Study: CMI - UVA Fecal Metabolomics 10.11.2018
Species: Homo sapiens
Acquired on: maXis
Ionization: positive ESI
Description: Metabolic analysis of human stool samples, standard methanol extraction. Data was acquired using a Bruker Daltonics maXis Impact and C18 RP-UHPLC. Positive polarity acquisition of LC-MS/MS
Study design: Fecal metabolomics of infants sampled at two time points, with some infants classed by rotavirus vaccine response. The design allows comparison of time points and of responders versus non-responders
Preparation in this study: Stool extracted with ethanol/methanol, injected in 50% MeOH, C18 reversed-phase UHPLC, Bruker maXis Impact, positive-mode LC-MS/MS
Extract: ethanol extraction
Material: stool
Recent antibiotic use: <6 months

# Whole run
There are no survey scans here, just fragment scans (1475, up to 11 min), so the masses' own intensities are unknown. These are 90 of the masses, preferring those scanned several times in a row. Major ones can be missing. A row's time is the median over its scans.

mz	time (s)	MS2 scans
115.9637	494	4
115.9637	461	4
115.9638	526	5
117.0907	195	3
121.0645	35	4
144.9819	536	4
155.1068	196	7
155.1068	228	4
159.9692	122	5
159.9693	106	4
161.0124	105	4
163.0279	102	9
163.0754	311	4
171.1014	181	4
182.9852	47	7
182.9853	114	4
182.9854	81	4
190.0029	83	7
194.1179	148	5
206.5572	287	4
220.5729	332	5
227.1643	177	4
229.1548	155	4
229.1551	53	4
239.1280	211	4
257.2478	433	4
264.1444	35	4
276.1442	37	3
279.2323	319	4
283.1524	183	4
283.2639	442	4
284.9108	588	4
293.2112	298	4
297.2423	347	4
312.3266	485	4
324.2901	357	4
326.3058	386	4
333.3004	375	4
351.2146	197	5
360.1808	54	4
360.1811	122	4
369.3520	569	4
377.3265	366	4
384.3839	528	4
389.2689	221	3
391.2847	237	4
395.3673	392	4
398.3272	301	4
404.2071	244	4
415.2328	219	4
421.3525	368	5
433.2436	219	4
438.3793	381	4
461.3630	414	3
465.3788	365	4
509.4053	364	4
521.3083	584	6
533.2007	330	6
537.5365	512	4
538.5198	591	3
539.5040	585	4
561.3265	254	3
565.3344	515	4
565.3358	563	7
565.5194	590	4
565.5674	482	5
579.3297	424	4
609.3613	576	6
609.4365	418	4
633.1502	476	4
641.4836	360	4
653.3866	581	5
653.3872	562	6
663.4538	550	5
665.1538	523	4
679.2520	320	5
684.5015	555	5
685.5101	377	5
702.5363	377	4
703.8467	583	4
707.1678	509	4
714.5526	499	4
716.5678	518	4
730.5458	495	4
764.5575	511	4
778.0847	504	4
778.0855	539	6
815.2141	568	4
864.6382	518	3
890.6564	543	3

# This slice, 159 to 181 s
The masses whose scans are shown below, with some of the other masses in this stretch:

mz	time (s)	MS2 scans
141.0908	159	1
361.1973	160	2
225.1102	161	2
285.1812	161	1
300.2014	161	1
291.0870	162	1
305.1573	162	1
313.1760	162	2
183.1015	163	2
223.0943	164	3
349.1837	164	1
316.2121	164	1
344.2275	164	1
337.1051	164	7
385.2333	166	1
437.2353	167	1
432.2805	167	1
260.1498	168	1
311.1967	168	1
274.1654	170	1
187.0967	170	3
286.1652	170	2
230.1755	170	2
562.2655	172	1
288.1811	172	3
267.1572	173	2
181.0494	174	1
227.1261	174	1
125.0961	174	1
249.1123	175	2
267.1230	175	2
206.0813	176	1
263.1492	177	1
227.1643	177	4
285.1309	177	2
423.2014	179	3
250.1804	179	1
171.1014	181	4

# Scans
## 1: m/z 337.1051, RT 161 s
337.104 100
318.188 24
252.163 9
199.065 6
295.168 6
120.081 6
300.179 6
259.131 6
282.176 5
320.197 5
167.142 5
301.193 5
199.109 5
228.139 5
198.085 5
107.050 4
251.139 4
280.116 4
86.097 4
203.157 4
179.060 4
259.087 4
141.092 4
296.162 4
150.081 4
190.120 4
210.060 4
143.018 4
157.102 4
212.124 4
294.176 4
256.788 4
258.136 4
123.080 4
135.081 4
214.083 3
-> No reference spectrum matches. Formula: undetermined. Low-mass fragments fit 157.102 C12H13+, 135.081 C9H11O+, 120.081 C8H10N+, 86.097 C5H12N+.

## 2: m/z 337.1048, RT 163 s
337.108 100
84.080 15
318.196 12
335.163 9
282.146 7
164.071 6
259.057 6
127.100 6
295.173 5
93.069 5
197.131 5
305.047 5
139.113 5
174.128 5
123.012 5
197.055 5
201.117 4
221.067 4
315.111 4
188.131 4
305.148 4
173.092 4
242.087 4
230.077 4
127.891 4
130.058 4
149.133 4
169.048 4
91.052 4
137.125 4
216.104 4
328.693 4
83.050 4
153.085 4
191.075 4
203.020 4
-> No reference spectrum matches. Formula: undetermined. Neutral losses: C6H6 to 259.057. Low-mass fragments fit 174.128 C12H16N+, 173.092 C7H13N2O3+, 149.133 C11H17+, 83.050 C5H7O+.

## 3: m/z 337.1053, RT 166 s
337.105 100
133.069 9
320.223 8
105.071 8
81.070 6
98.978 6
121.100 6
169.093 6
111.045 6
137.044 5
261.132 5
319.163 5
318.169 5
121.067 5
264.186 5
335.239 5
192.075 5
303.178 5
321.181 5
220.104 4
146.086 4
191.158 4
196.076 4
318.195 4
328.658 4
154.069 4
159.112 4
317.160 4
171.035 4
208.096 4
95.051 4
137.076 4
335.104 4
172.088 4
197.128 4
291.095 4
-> Best ion formula, uncertain: C18H18NaO5+. This ion alone may not settle the call.

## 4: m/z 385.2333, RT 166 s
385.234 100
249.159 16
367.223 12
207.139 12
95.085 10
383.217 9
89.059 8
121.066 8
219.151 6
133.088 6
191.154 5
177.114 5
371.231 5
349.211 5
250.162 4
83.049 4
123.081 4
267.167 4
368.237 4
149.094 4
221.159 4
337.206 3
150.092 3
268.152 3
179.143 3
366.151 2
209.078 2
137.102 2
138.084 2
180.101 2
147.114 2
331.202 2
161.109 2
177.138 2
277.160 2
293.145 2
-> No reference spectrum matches. Formula: undetermined. Neutral losses: H2O to 367.223, 2 H2O to 349.211, 3 H2O to 331.202. Low-mass fragments fit 150.092 C9H12NO+, 123.081 C8H11O+, 95.085 C7H11+, 89.059 C4H9O2+, 83.049 C5H7O+.

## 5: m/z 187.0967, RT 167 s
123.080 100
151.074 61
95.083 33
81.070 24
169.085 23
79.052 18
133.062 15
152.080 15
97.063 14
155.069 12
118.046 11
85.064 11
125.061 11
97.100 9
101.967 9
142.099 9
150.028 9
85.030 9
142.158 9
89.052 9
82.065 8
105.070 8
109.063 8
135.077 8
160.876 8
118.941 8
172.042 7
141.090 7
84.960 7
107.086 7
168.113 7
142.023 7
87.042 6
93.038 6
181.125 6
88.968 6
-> The ion is C9H15O4+.

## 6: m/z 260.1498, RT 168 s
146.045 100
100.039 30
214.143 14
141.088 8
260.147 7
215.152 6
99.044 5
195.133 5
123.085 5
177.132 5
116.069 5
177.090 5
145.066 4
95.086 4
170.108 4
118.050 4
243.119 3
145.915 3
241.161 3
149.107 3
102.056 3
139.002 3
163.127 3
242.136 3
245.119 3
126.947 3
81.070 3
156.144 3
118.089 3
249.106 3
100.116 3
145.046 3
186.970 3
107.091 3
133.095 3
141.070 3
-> The ion is C12H22NO5+. Class: Carboxylic acids and derivatives.
Peak assignments:
  95.086 C7H11+ (loss of C5H11NO5)
  99.044 C5H7O2+ (loss of C7H15NO3)
  100.039 C4H6NO2+ (loss of C8H16O3)
  146.045 C5H8NO4+ (loss of C7H14O)
  214.143 C11H20NO3+ (loss of CH2O2)
  260.147 C12H22NO5+ precursor

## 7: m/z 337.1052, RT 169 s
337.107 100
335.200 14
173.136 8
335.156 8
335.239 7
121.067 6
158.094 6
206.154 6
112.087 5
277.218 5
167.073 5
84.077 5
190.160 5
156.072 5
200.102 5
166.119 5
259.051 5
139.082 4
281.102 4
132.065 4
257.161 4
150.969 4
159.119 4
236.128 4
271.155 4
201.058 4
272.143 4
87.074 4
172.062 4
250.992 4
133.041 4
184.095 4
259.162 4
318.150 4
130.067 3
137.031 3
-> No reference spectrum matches. Formula: undetermined. Low-mass fragments fit 172.062 C8H6N5+, 132.065 C5H10NO3+.

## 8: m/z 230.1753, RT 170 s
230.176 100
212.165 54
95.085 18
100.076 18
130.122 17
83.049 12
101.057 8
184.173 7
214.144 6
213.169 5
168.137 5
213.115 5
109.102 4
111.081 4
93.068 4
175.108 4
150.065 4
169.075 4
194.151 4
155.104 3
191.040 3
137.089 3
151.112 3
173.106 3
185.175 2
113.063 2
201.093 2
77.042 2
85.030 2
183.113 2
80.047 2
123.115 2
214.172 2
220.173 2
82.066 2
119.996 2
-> The ion is C12H24NO3+.
Peak assignments:
  83.049 C5H7O+ (loss of C7H17NO2)
  95.085 C7H11+ (loss of C5H13NO3)
  100.076 C5H10NO+ (loss of C7H14O2)
  109.102 C8H13+ (loss of C4H11NO3)
  111.081 C7H11O+ (loss of C5H13NO2)
  130.122 C7H16NO+ (loss of C5H8O2)
  151.112 C10H15O+
  212.165 C12H22NO2+ (loss of H2O)
  214.144 C11H20NO3+ (loss of CH4)
  230.176 C12H24NO3+ precursor

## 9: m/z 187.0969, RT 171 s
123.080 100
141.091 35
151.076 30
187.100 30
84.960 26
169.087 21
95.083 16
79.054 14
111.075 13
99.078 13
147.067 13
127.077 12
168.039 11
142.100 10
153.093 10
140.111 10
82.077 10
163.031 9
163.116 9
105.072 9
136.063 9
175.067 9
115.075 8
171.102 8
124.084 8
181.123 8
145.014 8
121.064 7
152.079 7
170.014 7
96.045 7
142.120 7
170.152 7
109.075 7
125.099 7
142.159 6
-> Ion C9H15O4+, likely [M+H]+ of C9H14O4; structure open.
Peak assignments:
  79.054 C6H7+ (loss of C3H8O4)
  115.075 C6H11O2+ (loss of C3H4O2)
  121.064 C8H9O+
  123.080 C8H11O+ (loss of CH2O2 + H2O)
  141.091 C8H13O2+ (loss of CH2O2)
  151.076 C9H11O2+ (loss of 2 H2O)

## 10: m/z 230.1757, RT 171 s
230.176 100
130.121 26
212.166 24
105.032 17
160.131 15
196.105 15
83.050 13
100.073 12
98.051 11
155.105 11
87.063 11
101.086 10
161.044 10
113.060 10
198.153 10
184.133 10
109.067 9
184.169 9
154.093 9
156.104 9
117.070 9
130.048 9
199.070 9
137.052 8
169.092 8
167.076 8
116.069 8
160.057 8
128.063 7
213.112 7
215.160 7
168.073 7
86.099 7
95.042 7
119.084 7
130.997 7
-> Best ion formula, uncertain: C12H24NO3+.

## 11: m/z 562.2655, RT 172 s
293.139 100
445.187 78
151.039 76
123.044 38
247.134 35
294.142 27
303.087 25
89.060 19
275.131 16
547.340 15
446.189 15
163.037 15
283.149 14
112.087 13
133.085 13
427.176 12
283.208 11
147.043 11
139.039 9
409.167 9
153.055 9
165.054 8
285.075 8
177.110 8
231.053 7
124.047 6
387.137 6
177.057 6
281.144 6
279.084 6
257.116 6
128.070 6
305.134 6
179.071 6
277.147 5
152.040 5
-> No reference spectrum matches. Formula: undetermined. Low-mass fragments fit 153.055 C8H9O3+, 139.039 C7H7O3+, 128.070 C6H10NO2+, 112.087 C5H10N3+, 89.060 C4H9O2+.

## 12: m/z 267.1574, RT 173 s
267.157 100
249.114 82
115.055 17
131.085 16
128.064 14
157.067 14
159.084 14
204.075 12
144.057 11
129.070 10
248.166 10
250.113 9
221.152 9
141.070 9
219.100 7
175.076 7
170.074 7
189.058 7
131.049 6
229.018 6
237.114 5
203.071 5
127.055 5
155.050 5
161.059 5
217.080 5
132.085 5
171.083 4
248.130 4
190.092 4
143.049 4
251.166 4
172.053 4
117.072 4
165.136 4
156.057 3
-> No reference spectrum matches. Formula: undetermined. Neutral losses: CH2O2 to 221.152. Low-mass fragments fit 131.085 C10H11+.

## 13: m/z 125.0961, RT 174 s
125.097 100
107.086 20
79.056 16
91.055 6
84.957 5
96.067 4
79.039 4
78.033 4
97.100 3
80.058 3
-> Ion C8H13O+, likely [M+H]+ of C8H12O; structure open.

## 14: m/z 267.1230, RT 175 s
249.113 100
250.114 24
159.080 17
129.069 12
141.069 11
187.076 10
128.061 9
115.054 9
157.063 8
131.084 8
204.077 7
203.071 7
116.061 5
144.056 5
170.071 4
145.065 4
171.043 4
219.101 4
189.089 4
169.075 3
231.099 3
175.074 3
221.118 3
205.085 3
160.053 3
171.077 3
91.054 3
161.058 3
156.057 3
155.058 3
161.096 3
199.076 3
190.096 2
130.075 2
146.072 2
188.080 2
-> Ion C14H19O5+, likely [M+H]+ of C14H18O5; structure open.

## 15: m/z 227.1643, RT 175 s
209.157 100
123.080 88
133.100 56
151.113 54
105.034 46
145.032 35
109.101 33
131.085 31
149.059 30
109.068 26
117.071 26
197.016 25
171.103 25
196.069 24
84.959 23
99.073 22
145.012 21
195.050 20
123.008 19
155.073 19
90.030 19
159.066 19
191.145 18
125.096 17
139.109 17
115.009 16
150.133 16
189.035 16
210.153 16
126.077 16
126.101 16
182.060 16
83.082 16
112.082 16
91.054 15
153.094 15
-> The ion is C13H23O3+.

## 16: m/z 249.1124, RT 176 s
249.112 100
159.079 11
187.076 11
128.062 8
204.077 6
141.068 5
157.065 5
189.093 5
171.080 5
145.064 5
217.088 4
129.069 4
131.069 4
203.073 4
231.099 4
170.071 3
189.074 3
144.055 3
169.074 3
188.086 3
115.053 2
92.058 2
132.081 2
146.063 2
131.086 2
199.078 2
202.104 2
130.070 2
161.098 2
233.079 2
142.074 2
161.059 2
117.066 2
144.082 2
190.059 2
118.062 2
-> The ion is C14H17O4+. This scan alone may not settle the call.

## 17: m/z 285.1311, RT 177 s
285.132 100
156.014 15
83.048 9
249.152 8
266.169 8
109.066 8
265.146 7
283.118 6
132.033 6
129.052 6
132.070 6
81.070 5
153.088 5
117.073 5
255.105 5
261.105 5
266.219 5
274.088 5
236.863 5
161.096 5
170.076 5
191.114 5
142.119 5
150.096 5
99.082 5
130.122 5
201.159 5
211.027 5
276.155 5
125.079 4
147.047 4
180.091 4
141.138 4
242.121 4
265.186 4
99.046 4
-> The ion is C12H22NaO6+. This ion alone may not settle the call.

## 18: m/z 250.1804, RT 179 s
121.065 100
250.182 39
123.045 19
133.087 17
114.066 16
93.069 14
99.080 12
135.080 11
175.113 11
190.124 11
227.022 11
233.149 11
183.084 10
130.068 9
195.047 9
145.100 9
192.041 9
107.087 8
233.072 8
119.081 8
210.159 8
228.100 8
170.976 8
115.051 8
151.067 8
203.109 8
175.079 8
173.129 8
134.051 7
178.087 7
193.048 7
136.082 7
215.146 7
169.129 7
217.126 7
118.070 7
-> The ion is C15H24NO2+.
Peak assignments:
  93.069 C7H9+ (loss of C8H15NO2)
  99.080 C6H11O+ (loss of C9H13NO)
  121.065 C8H9O+ (loss of C7H15NO)
  135.080 C9H11O+ (loss of C6H13NO)
  178.087 C10H12NO2+ (loss of C5H12)
  190.124 C12H16NO+ (loss of C3H8O)
  250.182 C15H24NO2+ precursor

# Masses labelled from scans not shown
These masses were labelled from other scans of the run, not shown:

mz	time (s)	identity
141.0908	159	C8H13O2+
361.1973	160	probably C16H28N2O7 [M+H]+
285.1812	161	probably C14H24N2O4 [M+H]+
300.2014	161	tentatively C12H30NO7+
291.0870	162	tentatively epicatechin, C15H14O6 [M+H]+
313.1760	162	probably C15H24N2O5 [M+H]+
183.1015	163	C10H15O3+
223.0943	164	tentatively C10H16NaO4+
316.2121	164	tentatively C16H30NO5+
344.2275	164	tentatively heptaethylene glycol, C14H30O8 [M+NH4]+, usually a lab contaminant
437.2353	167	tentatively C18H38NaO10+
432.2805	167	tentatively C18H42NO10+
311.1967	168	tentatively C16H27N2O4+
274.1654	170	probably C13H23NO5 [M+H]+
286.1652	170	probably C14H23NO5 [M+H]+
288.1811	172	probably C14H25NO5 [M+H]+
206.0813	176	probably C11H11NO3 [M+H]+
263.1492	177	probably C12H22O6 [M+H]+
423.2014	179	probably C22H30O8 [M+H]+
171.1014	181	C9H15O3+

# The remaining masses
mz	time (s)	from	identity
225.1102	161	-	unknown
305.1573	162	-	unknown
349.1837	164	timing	probably [M+Na]+ of the molecule that gives 344.2275 (tentatively heptaethylene glycol), usually a lab contaminant
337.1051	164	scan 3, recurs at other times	tentatively C18H18NaO5+ (perhaps background, or a peak's tail)
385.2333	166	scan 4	unknown
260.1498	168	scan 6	C12H22NO5+
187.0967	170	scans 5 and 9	probably C9H14O4 [M+H]+
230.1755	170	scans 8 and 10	C12H24NO3+
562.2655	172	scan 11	unknown
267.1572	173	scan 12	unknown
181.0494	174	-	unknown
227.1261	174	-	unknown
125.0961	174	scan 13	probably C8H12O [M+H]+
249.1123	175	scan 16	probably C14H17O4+
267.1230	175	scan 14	probably C14H18O5 [M+H]+
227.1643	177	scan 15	probably C13H23O3+
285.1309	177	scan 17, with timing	probably [M+Na]+ of the molecule that gives 263.1492 (C12H22O6)
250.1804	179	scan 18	C15H24NO2+

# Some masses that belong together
- At 164 s, 2 masses probably come from one molecule, tentatively heptaethylene glycol (C14H30O8), usually a lab contaminant: 344.2275 [M+NH4]+ and 349.1837 [M+Na]+.
- At 177 s, 2 masses probably come from one molecule, C12H22O6: 263.1492 [M+H]+ and 285.1309 [M+Na]+.